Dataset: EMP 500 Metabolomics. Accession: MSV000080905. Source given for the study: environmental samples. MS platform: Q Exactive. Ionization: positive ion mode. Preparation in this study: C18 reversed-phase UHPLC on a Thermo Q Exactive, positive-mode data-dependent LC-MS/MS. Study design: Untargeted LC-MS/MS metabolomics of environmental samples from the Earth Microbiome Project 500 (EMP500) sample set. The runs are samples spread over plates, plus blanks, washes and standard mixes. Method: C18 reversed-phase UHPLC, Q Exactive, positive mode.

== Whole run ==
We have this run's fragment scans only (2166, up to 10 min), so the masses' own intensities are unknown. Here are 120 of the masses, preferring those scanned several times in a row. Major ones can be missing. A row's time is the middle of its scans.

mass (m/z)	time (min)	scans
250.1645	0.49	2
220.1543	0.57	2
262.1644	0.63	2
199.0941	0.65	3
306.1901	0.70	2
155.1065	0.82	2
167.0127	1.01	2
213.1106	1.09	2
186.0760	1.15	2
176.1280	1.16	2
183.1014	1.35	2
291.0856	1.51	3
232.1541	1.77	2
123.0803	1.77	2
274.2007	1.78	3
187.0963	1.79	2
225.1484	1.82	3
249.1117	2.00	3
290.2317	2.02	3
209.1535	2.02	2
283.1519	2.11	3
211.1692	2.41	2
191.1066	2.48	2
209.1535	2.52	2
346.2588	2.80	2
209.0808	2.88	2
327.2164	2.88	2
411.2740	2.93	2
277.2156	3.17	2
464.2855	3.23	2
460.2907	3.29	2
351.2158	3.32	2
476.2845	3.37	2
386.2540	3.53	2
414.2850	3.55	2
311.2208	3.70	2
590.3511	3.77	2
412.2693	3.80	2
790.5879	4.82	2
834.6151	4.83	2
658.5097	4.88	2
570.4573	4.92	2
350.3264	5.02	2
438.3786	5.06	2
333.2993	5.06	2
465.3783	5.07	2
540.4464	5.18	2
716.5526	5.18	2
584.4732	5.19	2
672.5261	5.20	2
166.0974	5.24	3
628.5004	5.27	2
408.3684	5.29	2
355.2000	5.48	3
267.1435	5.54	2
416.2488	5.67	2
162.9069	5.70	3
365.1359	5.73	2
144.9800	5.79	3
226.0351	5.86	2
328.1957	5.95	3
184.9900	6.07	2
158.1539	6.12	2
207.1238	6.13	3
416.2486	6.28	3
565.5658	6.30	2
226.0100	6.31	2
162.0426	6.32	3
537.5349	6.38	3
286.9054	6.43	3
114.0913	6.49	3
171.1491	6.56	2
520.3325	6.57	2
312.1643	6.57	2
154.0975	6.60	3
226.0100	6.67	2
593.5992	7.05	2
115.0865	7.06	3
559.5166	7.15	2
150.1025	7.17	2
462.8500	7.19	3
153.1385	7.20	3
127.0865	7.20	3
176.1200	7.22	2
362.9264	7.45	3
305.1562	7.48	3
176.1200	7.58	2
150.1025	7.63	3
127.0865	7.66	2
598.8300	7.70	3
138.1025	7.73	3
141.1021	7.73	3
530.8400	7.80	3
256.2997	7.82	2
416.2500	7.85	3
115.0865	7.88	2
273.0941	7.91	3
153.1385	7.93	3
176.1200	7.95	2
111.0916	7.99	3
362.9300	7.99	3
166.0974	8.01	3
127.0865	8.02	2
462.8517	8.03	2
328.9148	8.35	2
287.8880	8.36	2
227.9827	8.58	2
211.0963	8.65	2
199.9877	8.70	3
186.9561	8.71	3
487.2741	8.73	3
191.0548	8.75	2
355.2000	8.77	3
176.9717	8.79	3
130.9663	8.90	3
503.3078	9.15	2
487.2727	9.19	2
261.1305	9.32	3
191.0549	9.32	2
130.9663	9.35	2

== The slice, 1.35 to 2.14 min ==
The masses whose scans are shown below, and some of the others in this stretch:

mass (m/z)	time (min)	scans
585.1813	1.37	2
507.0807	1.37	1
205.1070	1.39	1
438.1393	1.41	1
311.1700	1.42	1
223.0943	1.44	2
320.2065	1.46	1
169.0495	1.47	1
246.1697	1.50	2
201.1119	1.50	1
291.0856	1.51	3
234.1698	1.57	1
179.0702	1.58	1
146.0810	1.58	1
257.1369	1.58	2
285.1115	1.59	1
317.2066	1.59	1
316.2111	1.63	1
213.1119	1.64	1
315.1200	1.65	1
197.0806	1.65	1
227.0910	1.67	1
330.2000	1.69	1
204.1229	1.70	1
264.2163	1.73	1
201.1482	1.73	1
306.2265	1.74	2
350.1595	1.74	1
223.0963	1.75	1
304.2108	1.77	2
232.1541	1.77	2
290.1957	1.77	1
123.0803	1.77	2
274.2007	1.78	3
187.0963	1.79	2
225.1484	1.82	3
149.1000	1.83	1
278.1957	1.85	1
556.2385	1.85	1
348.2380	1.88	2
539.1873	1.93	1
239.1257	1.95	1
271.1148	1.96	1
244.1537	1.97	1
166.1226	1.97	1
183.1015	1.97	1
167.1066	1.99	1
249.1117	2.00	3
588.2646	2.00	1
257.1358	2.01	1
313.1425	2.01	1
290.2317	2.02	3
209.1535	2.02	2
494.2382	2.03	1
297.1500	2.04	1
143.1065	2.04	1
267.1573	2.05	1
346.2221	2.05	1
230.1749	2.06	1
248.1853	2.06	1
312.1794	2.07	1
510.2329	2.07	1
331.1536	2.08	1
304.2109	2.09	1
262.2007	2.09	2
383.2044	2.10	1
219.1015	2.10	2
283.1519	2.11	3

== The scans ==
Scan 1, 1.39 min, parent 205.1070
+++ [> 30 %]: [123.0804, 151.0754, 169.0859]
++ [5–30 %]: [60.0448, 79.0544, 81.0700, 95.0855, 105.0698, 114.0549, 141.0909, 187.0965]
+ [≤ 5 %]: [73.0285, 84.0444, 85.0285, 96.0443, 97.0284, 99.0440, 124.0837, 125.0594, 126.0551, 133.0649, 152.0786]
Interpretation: C9H17O5+; most likely C9H16O5 as [M+H]+. No structure assigned.
Chance of each structure for C9H16O5 [M+H]+:
- 4-hydroxynonanedioic acid, O=C(O)CCCCC(O)CCC(=O)O (15%)
- 3-hydroxynonanedioic acid, O=C(O)CCCCCC(O)CC(=O)O (in silico) (8%)
- 2-hydroxynonanedioic acid, O=C(O)CCCCCCC(O)C(=O)O (7%)
- none of these (70%)
Assigned peaks:
- 79.0544: C6H7+
- 81.0700: C6H9+ (loss of C3H8O5)
- 95.0855: C7H11+ (loss of C2H6O5)
- 97.0284: C5H5O2+
- 105.0698: C8H9+
- 123.0804: C8H11O+
- 141.0909: C8H13O2+ (loss of CH2O2 + H2O)
- 151.0754: C9H11O2+ (loss of 3 H2O)
- 169.0859: C9H13O3+ (loss of 2 H2O)
- 187.0965: C9H15O4+ (loss of H2O)

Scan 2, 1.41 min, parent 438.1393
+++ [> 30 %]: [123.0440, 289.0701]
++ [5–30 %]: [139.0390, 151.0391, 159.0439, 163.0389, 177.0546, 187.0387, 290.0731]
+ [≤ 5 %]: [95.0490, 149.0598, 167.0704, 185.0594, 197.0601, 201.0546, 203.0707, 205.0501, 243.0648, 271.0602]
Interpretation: C20H24NO10+; most likely C20H20O10 as [M+NH4]+. No structure assigned. Likely class: Flavonoids.
Assigned peaks:
- 123.0440: C7H7O2+
- 139.0390: C7H7O3+
- 151.0391: C8H7O3+
- 159.0439: C10H7O2+
- 163.0389: C9H7O3+
- 177.0546: C10H9O3+
- 187.0387: C11H7O3+
- 289.0701: C15H13O6+ (loss of C5H11NO4)

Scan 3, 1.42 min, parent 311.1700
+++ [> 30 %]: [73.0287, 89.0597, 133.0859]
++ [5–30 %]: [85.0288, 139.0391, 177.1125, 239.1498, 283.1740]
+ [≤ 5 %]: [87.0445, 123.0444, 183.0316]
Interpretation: C13H27O8+; most likely C13H26O8 as [M+H]+. No structure assigned. Likely class: Carboxylic acids and derivatives.
Chance of each structure for C13H26O8 [M+H]+:
- O=COCCOCCOCCOCCOCCOCCO (58%)
- O=C(O)CCOCCOCCOCCOCCOCCO (3%)
- none of these (39%)
Assigned peaks:
- 73.0287: C3H5O2+
- 85.0288: C4H5O2+
- 89.0597: C4H9O2+
- 133.0859: C6H13O3+ (loss of C7H14O5)
- 139.0391: C7H7O3+
- 177.1125: C8H17O4+ (loss of C5H10O4)
- 239.1498: C10H23O6+ (loss of C3H4O2)
- 283.1740: C12H27O7+ (loss of CO)

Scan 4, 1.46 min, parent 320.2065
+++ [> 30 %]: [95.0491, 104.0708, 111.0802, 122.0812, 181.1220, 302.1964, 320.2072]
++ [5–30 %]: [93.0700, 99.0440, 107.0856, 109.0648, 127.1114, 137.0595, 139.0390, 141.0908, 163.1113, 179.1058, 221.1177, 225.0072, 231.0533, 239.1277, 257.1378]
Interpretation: Best ion formula, uncertain: C15H30NO6+.
Assigned peaks:
- 93.0700: C7H9+
- 95.0491: C6H7O+
- 99.0440: C5H7O2+
- 104.0708: C4H10NO2+
- 107.0856: C8H11+
- 109.0648: C7H9O+
- 111.0802: C7H11O+
- 122.0812: C4H12NO3+ (loss of C11H18O3)
- 127.1114: C8H15O+ (loss of C7H15NO5)
- 137.0595: C8H9O2+
- 139.0390: C7H7O3+
- 141.0908: C8H13O2+ (loss of C7H17NO4)
- 163.1113: C11H15O+
- 221.1177: C13H17O3+
- 239.1277: C13H19O4+
- 257.1378: C13H21O5+
- 302.1964: C15H28NO5+ (loss of H2O)
- 320.2072: C15H30NO6+ precursor

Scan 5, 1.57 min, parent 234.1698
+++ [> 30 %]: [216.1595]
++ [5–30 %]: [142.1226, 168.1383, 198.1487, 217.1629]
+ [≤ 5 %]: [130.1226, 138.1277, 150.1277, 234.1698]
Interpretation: Level 3: related to the [M+H]+ ion of a known compound, CCC=CCCCNC(C=O)C(O)C(O)C(O)CO, with -C2H2O (-42.0106 Da). Formula C11H23NO4, [M+H]+. The link is tentative.
Assigned peaks:
- 138.1277: C9H16N+
- 150.1277: C10H16N+
- 168.1383: C10H18NO+
- 198.1487: C11H20NO2+ (loss of 2 H2O)
- 216.1595: C11H22NO3+ (loss of H2O)
- 234.1698: C11H24NO4+ precursor

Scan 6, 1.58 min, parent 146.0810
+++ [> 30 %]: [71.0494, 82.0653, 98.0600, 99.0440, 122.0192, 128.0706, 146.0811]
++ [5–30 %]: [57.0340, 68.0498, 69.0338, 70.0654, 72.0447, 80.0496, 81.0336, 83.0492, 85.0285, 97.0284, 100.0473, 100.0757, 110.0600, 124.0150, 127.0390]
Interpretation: The ion is C6H12NO3+.
Assigned peaks:
- 57.0340: C3H5O+ (loss of C3H7NO2)
- 68.0498: C4H6N+ (loss of C2H6O3)
- 69.0338: C4H5O+ (loss of C2H7NO2)
- 70.0654: C4H8N+ (loss of C2H4O3)
- 71.0494: C4H7O+ (loss of C2H5NO2)
- 72.0447: C3H6NO+ (loss of C3H6O2)
- 80.0496: C5H6N+
- 81.0336: C5H5O+
- 82.0653: C5H8N+ (loss of CH2O2 + H2O)
- 83.0492: C5H7O+ (loss of CH5NO2)
- 85.0285: C4H5O2+ (loss of C2H7NO)
- 97.0284: C5H5O2+
- 98.0600: C5H8NO+ (loss of CH4O2)
- 99.0440: C5H7O2+ (loss of CH5NO)
- 100.0757: C5H10NO+ (loss of CH2O2)
- 110.0600: C6H8NO+ (loss of 2 H2O)
- 128.0706: C6H10NO2+ (loss of H2O)
- 146.0811: C6H12NO3+ precursor

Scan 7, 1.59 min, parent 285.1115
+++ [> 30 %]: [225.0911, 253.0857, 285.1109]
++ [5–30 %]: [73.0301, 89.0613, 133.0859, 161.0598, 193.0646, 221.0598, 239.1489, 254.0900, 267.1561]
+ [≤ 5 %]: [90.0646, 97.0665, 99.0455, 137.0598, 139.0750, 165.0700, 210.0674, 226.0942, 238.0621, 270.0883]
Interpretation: The ion is C17H17O4+.
Assigned peaks:
- 161.0598: C10H9O2+ (loss of C7H8O2)
- 193.0646: C14H9O+ (loss of C3H8O3)
- 221.0598: C15H9O2+
- 225.0911: C15H13O2+ (loss of C2H4O2)
- 253.0857: C16H13O3+ (loss of CH4O)
- 285.1109: C17H17O4+ precursor

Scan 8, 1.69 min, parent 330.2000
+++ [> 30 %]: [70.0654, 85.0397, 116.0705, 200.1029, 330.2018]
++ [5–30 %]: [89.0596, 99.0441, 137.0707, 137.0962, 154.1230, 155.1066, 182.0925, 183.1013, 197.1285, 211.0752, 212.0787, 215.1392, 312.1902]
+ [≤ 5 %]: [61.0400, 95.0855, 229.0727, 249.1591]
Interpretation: The ion is C15H28N3O5+. Likely class: Carboxylic acids and derivatives.
Assigned peaks:
- 70.0654: C4H8N+
- 85.0397: C3H5N2O+
- 89.0596: C4H9O2+
- 95.0855: C7H11+
- 99.0441: C5H7O2+
- 116.0705: C5H10NO2+
- 137.0707: C7H9N2O+ (loss of C8H19NO4)
- 137.0962: C9H13O+ (loss of C6H15N3O4)
- 154.1230: C9H16NO+ (loss of C6H12N2O4)
- 155.1066: C9H15O2+ (loss of C6H13N3O3)
- 182.0925: C8H12N3O2+ (loss of C7H16O3)
- 183.1013: C10H15O3+ (loss of C5H13N3O2)
- 197.1285: C10H17N2O2+ (loss of C5H11NO3)
- 200.1029: C8H14N3O3+ (loss of C7H14O2)
- 215.1392: C10H19N2O3+ (loss of C5H9NO2)
- 312.1902: C15H26N3O4+ (loss of H2O)
- 330.2018: C15H28N3O5+ precursor

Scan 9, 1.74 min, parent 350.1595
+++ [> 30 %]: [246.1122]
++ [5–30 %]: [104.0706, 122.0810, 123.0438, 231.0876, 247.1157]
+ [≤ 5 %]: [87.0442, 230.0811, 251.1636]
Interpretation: Best ion formula, uncertain: C18H24NO6+.
Assigned peaks:
- 104.0706: C4H10NO2+
- 122.0810: C4H12NO3+
- 123.0438: C7H7O2+
- 230.0811: C13H12NO3+ (loss of C5H12O3)
- 246.1122: C14H16NO3+ (loss of C4H8O3)

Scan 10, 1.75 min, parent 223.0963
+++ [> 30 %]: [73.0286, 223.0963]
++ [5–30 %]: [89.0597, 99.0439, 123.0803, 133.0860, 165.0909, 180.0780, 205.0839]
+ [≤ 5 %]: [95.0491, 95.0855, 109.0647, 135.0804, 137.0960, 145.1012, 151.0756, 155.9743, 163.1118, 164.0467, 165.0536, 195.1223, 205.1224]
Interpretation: The ion is C12H15O4+.
Assigned peaks:
- 73.0286: C3H5O2+ (loss of C9H10O2)
- 89.0597: C4H9O2+ (loss of C8H6O2)
- 95.0491: C6H7O+ (loss of C6H8O3)
- 95.0855: C7H11+ (loss of C5H4O4)
- 99.0439: C5H7O2+ (loss of C7H8O2)
- 109.0647: C7H9O+ (loss of C5H6O3)
- 123.0803: C8H11O+ (loss of C4H4O3)
- 135.0804: C9H11O+ (loss of C3H4O3)
- 137.0960: C9H13O+ (loss of C3H2O3)
- 145.1012: C11H13+ (loss of CH2O4)
- 151.0756: C9H11O2+ (loss of C3H4O2)
- 165.0536: C9H9O3+ (loss of C3H6O)
- 165.0909: C10H13O2+ (loss of C2H2O2)
- 180.0780: C10H12O3+•
- 223.0963: C12H15O4+ precursor

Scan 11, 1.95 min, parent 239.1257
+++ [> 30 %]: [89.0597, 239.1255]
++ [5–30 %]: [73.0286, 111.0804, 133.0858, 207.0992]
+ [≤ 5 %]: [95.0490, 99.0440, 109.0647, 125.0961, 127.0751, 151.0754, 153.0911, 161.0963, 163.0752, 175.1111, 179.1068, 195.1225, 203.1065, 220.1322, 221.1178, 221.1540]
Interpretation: Best ion formula, uncertain: C11H20NaO4+. A better scan would help confirm this.
Assigned peaks:
- 73.0286: C3H5O2+ (loss of C8H15NaO2)
- 89.0597: C4H9O2+ (loss of C7H11NaO2)
- 95.0490: C6H7O+
- 99.0440: C5H7O2+ (loss of C6H13NaO2)
- 109.0647: C7H9O+
- 111.0804: C7H11O+ (loss of C4H9NaO3)
- 125.0961: C8H13O+ (loss of C3H7NaO3)
- 127.0751: C7H11O2+ (loss of C4H9NaO2)
- 133.0858: C6H13O3+ (loss of C5H7NaO)
- 151.0754: C9H11O2+
- 153.0911: C9H13O2+
- 161.0963: C11H13O+
- 179.1068: C11H15O2+
- 207.0992: C10H16NaO3+ (loss of CH4O)
- 239.1255: C11H20NaO4+ precursor

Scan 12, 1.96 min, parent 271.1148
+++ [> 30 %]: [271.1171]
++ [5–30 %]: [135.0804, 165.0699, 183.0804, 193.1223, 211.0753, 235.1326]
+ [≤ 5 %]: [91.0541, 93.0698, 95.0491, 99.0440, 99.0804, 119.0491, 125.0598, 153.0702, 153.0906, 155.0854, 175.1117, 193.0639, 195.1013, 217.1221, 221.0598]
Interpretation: By mass alone: 155.0854 C12H11+, 135.0804 C9H11O+, 99.0804 C6H11O+, 99.0440 C5H7O2+, 95.0491 C6H7O+, 93.0698 C7H9+, 91.0541 C7H7+. Formula: undetermined. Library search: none.

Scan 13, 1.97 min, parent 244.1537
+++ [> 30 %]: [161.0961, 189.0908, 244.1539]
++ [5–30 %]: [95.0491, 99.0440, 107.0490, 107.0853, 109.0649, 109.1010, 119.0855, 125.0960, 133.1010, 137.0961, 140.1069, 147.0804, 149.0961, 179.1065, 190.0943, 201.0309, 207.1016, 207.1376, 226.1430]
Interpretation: Best ion formula, uncertain: C12H22NO4+.
Assigned peaks:
- 95.0491: C6H7O+ (loss of C6H15NO3)
- 99.0440: C5H7O2+ (loss of C7H15NO2)
- 107.0490: C7H7O+
- 107.0853: C8H11+ (loss of C4H11NO4)
- 109.0649: C7H9O+ (loss of C5H13NO3)
- 109.1010: C8H13+ (loss of C4H9NO4)
- 119.0855: C9H11+
- 125.0960: C8H13O+ (loss of C4H9NO3)
- 133.1010: C10H13+
- 137.0961: C9H13O+ (loss of C3H9NO3)
- 140.1069: C8H14NO+ (loss of C4H8O3)
- 147.0804: C10H11O+
- 149.0961: C10H13O+
- 161.0961: C11H13O+
- 179.1065: C11H15O2+
- 226.1430: C12H20NO3+ (loss of H2O)
- 244.1539: C12H22NO4+ precursor

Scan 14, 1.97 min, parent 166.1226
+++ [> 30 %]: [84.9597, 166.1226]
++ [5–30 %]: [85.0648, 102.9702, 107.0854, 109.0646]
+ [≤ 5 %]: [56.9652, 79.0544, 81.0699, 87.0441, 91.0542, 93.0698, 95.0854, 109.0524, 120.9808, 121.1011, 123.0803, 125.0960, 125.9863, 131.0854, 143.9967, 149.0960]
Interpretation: The ion is C10H16NO+.

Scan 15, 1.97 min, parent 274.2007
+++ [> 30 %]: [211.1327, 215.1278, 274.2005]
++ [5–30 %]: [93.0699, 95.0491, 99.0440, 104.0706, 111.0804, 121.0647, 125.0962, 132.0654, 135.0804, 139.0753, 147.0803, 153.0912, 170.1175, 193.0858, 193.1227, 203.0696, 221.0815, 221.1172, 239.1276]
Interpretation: Best ion formula, uncertain: C14H28NO4+.
Chance of each structure for C14H28NO4 [M]+:
- 2-(8-methoxy-8-oxooctanoyl)oxyethyl-trimethylazanium, COC(=O)CCCCCCC(=O)OCC[N+](C)(C)C (20%)
- none of these (80%)
Assigned peaks:
- 93.0699: C7H9+
- 95.0491: C6H7O+
- 99.0440: C5H7O2+ (loss of C9H21NO2)
- 104.0706: C4H10NO2+ (loss of C10H18O2)
- 111.0804: C7H11O+ (loss of C7H17NO3)
- 121.0647: C8H9O+
- 125.0962: C8H13O+ (loss of C6H15NO3)
- 132.0654: C5H10NO3+ (loss of C9H18O)
- 135.0804: C9H11O+
- 139.0753: C8H11O2+
- 147.0803: C10H11O+
- 170.1175: C9H16NO2+ (loss of C5H12O2)
- 193.1227: C12H17O2+
- 211.1327: C12H19O3+
- 215.1278: C11H19O4+ (loss of C3H9N)
- 274.2005: C14H28NO4+ precursor

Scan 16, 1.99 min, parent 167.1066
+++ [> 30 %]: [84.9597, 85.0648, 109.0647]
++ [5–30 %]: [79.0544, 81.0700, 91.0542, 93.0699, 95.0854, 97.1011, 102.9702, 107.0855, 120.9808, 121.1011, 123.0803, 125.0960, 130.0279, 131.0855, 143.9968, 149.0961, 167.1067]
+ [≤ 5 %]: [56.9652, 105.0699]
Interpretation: C10H15O2+; most likely C10H14O2 as [M+H]+. No structure assigned.
Assigned peaks:
- 79.0544: C6H7+ (loss of C4H8O2)
- 81.0700: C6H9+ (loss of C4H6O2)
- 85.0648: C5H9O+ (loss of C5H6O)
- 91.0542: C7H7+ (loss of C3H8O2)
- 93.0699: C7H9+ (loss of C3H6O2)
- 95.0854: C7H11+ (loss of C3H4O2)
- 97.1011: C7H13+ (loss of C3H2O2)
- 105.0699: C8H9+ (loss of C2H6O2)
- 107.0855: C8H11+ (loss of C2H4O2)
- 109.0647: C7H9O+ (loss of C3H6O)
- 121.1011: C9H13+ (loss of CH2O2)
- 123.0803: C8H11O+ (loss of C2H4O)
- 125.0960: C8H13O+ (loss of C2H2O)
- 131.0855: C10H11+ (loss of 2 H2O)
- 149.0961: C10H13O+ (loss of H2O)
- 167.1067: C10H15O2+ precursor

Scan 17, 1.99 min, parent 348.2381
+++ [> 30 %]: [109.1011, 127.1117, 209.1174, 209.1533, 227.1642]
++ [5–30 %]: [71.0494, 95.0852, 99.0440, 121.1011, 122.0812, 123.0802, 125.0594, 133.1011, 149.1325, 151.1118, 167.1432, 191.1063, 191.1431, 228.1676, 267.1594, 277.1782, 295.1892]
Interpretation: Best ion formula, uncertain: C17H34NO6+.
Assigned peaks:
- 71.0494: C4H7O+
- 95.0852: C7H11+
- 99.0440: C5H7O2+
- 109.1011: C8H13+
- 121.1011: C9H13+
- 123.0802: C8H11O+
- 125.0594: C7H9O2+
- 127.1117: C8H15O+
- 133.1011: C10H13+
- 149.1325: C11H17+
- 151.1118: C10H15O+
- 167.1432: C11H19O+ (loss of C6H15NO5)
- 191.1063: C12H15O2+
- 191.1431: C13H19O+
- 227.1642: C13H23O3+ (loss of C4H11NO3)
- 267.1594: C15H23O4+
- 295.1892: C17H27O4+ (loss of 2 H2O + NH3)

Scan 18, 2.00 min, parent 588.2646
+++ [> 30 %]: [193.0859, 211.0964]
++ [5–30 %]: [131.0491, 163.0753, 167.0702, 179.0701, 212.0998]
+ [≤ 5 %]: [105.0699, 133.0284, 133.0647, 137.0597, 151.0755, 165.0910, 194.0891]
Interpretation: Tentatively COc1cc(C(O)C(CO)Oc2c(OC)cc(CCCO)cc2OC)ccc1OC1OC(CO)C(O)C(O)C1O or a related isomer (C27H38O13, [M+NH4]+).
Assigned peaks:
- 131.0491: C9H7O+
- 133.0647: C9H9O+
- 163.0753: C10H11O2+
- 165.0910: C10H13O2+
- 167.0702: C9H11O3+
- 179.0701: C10H11O3+
- 193.0859: C11H13O3+
- 211.0964: C11H15O4+

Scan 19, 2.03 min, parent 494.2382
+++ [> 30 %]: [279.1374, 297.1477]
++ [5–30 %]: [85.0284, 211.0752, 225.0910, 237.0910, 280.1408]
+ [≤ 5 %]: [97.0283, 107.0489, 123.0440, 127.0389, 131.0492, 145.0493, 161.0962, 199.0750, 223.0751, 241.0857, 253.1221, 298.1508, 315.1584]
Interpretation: C25H36NO9+; most likely C25H32O9 as [M+NH4]+. No structure assigned. Much of the strong signal is not assigned to this ion.

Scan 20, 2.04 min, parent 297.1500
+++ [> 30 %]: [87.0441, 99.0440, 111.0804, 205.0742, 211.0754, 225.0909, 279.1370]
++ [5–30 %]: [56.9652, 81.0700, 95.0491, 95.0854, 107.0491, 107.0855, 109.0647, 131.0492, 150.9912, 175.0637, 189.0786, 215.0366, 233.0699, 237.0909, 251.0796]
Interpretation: C19H21O3+; most likely C19H20O3 as [M+H]+. No structure assigned.
Assigned peaks:
- 81.0700: C6H9+
- 87.0441: C4H7O2+
- 95.0491: C6H7O+
- 95.0854: C7H11+
- 99.0440: C5H7O2+ (loss of C14H14O)
- 107.0491: C7H7O+ (loss of C12H14O2)
- 107.0855: C8H11+ (loss of C11H10O3)
- 109.0647: C7H9O+ (loss of C12H12O2)
- 111.0804: C7H11O+ (loss of C12H10O2)
- 131.0492: C9H7O+ (loss of C10H14O2)
- 211.0754: C14H11O2+ (loss of C5H10O)
- 225.0909: C15H13O2+ (loss of C4H8O)
- 237.0909: C16H13O2+ (loss of C3H8O)
- 279.1370: C19H19O2+ (loss of H2O)

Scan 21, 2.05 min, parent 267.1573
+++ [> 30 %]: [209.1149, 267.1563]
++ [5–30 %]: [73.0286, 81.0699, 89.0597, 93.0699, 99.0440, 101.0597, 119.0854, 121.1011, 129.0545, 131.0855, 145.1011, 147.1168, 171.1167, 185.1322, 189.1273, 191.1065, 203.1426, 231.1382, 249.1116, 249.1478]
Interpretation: Best ion formula, uncertain: C13H24NaO4+. A better scan would help confirm this.
Assigned peaks:
- 73.0286: C3H5O2+ (loss of C10H19NaO2)
- 81.0699: C6H9+ (loss of C7H15NaO4)
- 89.0597: C4H9O2+ (loss of C9H15NaO2)
- 93.0699: C7H9+
- 99.0440: C5H7O2+ (loss of C8H17NaO2)
- 101.0597: C5H9O2+ (loss of C8H15NaO2)
- 119.0854: C9H11+
- 121.1011: C9H13+
- 129.0545: C6H9O3+ (loss of C7H15NaO)
- 131.0855: C10H11+
- 145.1011: C11H13+
- 147.1168: C11H15+
- 171.1167: C13H15+
- 189.1273: C13H17O+
- 209.1149: C10H18NaO3+ (loss of C3H6O)
- 267.1563: C13H24NaO4+ precursor

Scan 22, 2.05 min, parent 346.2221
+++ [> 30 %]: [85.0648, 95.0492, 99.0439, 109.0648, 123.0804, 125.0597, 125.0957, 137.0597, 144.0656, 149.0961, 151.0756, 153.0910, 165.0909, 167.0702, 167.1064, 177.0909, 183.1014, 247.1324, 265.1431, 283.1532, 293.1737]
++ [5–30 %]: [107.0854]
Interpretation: Best ion formula, uncertain: C17H32NO6+. A better scan would help confirm this.
Assigned peaks:
- 85.0648: C5H9O+
- 95.0492: C6H7O+
- 99.0439: C5H7O2+
- 107.0854: C8H11+
- 109.0648: C7H9O+
- 123.0804: C8H11O+
- 125.0597: C7H9O2+
- 125.0957: C8H13O+
- 137.0597: C8H9O2+
- 149.0961: C10H13O+
- 151.0756: C9H11O2+
- 153.0910: C9H13O2+ (loss of C8H19NO4)
- 165.0909: C10H13O2+
- 167.0702: C9H11O3+
- 167.1064: C10H15O2+ (loss of C7H17NO4)
- 177.0909: C11H13O2+
- 183.1014: C10H15O3+ (loss of C7H17NO3)
- 247.1324: C15H19O3+
- 265.1431: C15H21O4+
- 283.1532: C15H23O5+
- 293.1737: C17H25O4+ (loss of 2 H2O + NH3)

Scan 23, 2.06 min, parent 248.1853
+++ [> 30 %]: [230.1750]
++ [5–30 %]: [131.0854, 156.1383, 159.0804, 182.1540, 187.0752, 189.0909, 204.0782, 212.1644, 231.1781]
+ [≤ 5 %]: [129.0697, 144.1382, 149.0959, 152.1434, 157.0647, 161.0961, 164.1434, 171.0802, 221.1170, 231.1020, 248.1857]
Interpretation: Best ion formula, uncertain: C12H26NO4+.
Chance of each structure for C12H25NO4 [M+H]+:
- 2-hexyl-6-(hydroxymethyl)piperidine-3,4,5-triol, CCCCCCC1NC(CO)C(O)C(O)C1O (19%)
- CCCCCCC(O)C1NC(CO)C(O)C1O (13%)
- 1-hexyl-2-(hydroxymethyl)piperidine-3,4,5-triol, CCCCCCN1CC(O)C(O)C(O)C1CO (11%)
- none of these (57%)
Assigned peaks:
- 129.0697: C10H9+
- 131.0854: C10H11+
- 156.1383: C9H18NO+ (loss of C3H8O3)
- 182.1540: C11H20NO+
- 212.1644: C12H22NO2+ (loss of 2 H2O)
- 230.1750: C12H24NO3+ (loss of H2O)
- 248.1857: C12H26NO4+ precursor

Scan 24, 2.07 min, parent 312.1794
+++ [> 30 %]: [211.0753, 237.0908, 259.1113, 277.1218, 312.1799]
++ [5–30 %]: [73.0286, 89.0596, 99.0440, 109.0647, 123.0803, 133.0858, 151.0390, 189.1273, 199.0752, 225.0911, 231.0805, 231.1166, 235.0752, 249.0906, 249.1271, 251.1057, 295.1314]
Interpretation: By mass alone: 133.0858 C6H13O3+, 123.0803 C8H11O+, 109.0647 C7H9O+, 99.0440 C5H7O2+, 89.0596 C4H9O2+, 73.0286 C3H5O2+. Formula: undetermined. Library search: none.

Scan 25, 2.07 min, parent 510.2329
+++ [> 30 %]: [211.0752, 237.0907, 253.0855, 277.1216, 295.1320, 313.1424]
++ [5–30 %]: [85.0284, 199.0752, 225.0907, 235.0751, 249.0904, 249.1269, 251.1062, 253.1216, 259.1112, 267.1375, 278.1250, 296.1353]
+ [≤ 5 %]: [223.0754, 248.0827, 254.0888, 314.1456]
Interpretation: C25H36NO10+; most likely C25H32O10 as [M+NH4]+. No structure assigned.
Assigned peaks:
- 85.0284: C4H5O2+
- 199.0752: C13H11O2+
- 211.0752: C14H11O2+
- 225.0907: C15H13O2+
- 235.0751: C16H11O2+
- 237.0907: C16H13O2+
- 249.0904: C17H13O2+
- 249.1269: C18H17O+
- 251.1062: C17H15O2+
- 253.0855: C16H13O3+
- 253.1216: C17H17O2+
- 259.1112: C19H15O+
- 267.1375: C18H19O2+
- 277.1216: C19H17O2+
- 313.1424: C19H21O4+ (loss of C6H15NO6)

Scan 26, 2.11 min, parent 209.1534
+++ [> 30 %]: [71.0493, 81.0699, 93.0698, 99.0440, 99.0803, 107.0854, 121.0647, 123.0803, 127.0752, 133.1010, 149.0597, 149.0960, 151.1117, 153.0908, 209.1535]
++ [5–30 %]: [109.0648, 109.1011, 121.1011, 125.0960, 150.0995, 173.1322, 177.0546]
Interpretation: C13H21O2+; most likely C13H20O2 as [M+H]+. No structure assigned.
Chance of each structure for C13H20O2 [M+H]+:
- CC(=O)C=CC12OC1(C)CCCC2(C)C (5%)
- 3,5,5-trimethyl-4-(3-oxobutyl)cyclohex-2-en-1-one, CC(=O)CCC1C(C)=CC(=O)CC1(C)C (5%)
- none of these (90%)
Assigned peaks:
- 71.0493: C4H7O+ (loss of C9H14O)
- 81.0699: C6H9+ (loss of C7H12O2)
- 93.0698: C7H9+ (loss of C6H12O2)
- 99.0440: C5H7O2+ (loss of C8H14)
- 99.0803: C6H11O+ (loss of C7H10O)
- 107.0854: C8H11+ (loss of C5H10O2)
- 109.0648: C7H9O+ (loss of C6H12O)
- 109.1011: C8H13+ (loss of C5H8O2)
- 121.0647: C8H9O+ (loss of C5H12O)
- 121.1011: C9H13+ (loss of C4H8O2)
- 123.0803: C8H11O+ (loss of C5H10O)
- 125.0960: C8H13O+ (loss of C5H8O)
- 127.0752: C7H11O2+ (loss of C6H10)
- 133.1010: C10H13+ (loss of C3H8O2)
- 149.0960: C10H13O+ (loss of C3H8O)
- 151.1117: C10H15O+ (loss of C3H6O)
- 153.0908: C9H13O2+ (loss of C4H8)
- 173.1322: C13H17+ (loss of 2 H2O)
- 209.1535: C13H21O2+ precursor

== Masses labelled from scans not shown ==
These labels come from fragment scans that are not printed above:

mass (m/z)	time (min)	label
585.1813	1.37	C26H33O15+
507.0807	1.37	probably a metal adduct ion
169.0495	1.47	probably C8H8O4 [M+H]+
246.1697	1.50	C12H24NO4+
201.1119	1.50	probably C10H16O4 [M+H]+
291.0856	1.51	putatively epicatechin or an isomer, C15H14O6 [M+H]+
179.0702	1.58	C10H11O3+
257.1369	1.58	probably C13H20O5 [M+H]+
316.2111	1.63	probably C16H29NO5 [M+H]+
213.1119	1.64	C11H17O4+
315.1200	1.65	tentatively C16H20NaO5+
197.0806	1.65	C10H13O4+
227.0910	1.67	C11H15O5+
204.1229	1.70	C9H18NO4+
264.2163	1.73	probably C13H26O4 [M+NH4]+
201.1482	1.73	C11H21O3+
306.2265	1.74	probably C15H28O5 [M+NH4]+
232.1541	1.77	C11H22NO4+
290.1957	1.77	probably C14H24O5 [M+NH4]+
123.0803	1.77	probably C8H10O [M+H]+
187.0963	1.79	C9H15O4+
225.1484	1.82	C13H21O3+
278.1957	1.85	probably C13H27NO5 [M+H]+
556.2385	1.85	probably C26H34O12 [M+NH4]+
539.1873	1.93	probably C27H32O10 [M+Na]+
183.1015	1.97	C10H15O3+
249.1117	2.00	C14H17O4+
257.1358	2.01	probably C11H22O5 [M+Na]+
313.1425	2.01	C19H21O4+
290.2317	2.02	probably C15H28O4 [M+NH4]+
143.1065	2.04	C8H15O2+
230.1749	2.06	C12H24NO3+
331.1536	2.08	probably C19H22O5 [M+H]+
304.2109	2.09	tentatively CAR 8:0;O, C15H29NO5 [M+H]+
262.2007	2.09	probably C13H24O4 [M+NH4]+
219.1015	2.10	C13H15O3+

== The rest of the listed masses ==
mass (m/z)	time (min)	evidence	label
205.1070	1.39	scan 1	probably C9H16O5 [M+H]+
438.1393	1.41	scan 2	probably C20H20O10 [M+NH4]+
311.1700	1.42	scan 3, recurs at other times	probably C13H26O8 [M+H]+ (perhaps background, or a peak's tail)
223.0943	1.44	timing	probably [M+Na]+ of the molecule that gives 201.1119 (C10H16O4)
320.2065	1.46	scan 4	tentatively C15H30NO6+
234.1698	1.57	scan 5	probably C11H23NO4 [M+H]+
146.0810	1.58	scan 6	C6H12NO3+
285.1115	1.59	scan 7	C17H17O4+
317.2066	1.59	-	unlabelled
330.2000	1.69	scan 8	C15H28N3O5+
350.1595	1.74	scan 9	tentatively C18H24NO6+
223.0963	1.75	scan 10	C12H15O4+
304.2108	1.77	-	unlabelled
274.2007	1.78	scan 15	tentatively C14H28NO4+
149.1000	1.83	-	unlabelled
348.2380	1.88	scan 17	tentatively C17H34NO6+
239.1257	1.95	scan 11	tentatively C11H20NaO4+
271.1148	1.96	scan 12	unlabelled
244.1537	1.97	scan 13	tentatively C12H22NO4+
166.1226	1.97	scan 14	probably C10H16NO+
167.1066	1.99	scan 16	probably C10H14O2 [M+H]+
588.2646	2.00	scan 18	tentatively COc1cc(C(O)C(CO)Oc2c(OC)cc(CCCO)cc2OC)ccc1OC1OC(CO)C(O)C(O)C1O or an isomer, C27H38O13 [M+NH4]+
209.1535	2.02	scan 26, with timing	probably [M+H-2H2O]+ of the molecule that gives 262.2007 (C13H24O4)
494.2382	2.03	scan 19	probably C25H32O9 [M+NH4]+ (the spectrum may be mixed)
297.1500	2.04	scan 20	probably C19H20O3 [M+H]+
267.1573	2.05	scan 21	tentatively C13H24NaO4+
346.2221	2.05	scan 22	tentatively C17H32NO6+
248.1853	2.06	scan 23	tentatively C12H26NO4+
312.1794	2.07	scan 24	unlabelled
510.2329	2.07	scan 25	probably C25H32O10 [M+NH4]+
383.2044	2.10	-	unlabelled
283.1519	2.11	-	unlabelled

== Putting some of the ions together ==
- At 1.50 min, 2 masses probably come from one molecule, C10H16O4: 201.1119 [M+H]+ and 223.0943 [M+Na]+.
- At 2.09 min, 2 masses probably come from one molecule, C13H24O4: 262.2007 [M+NH4]+ and 209.1535 [M+H-2H2O]+.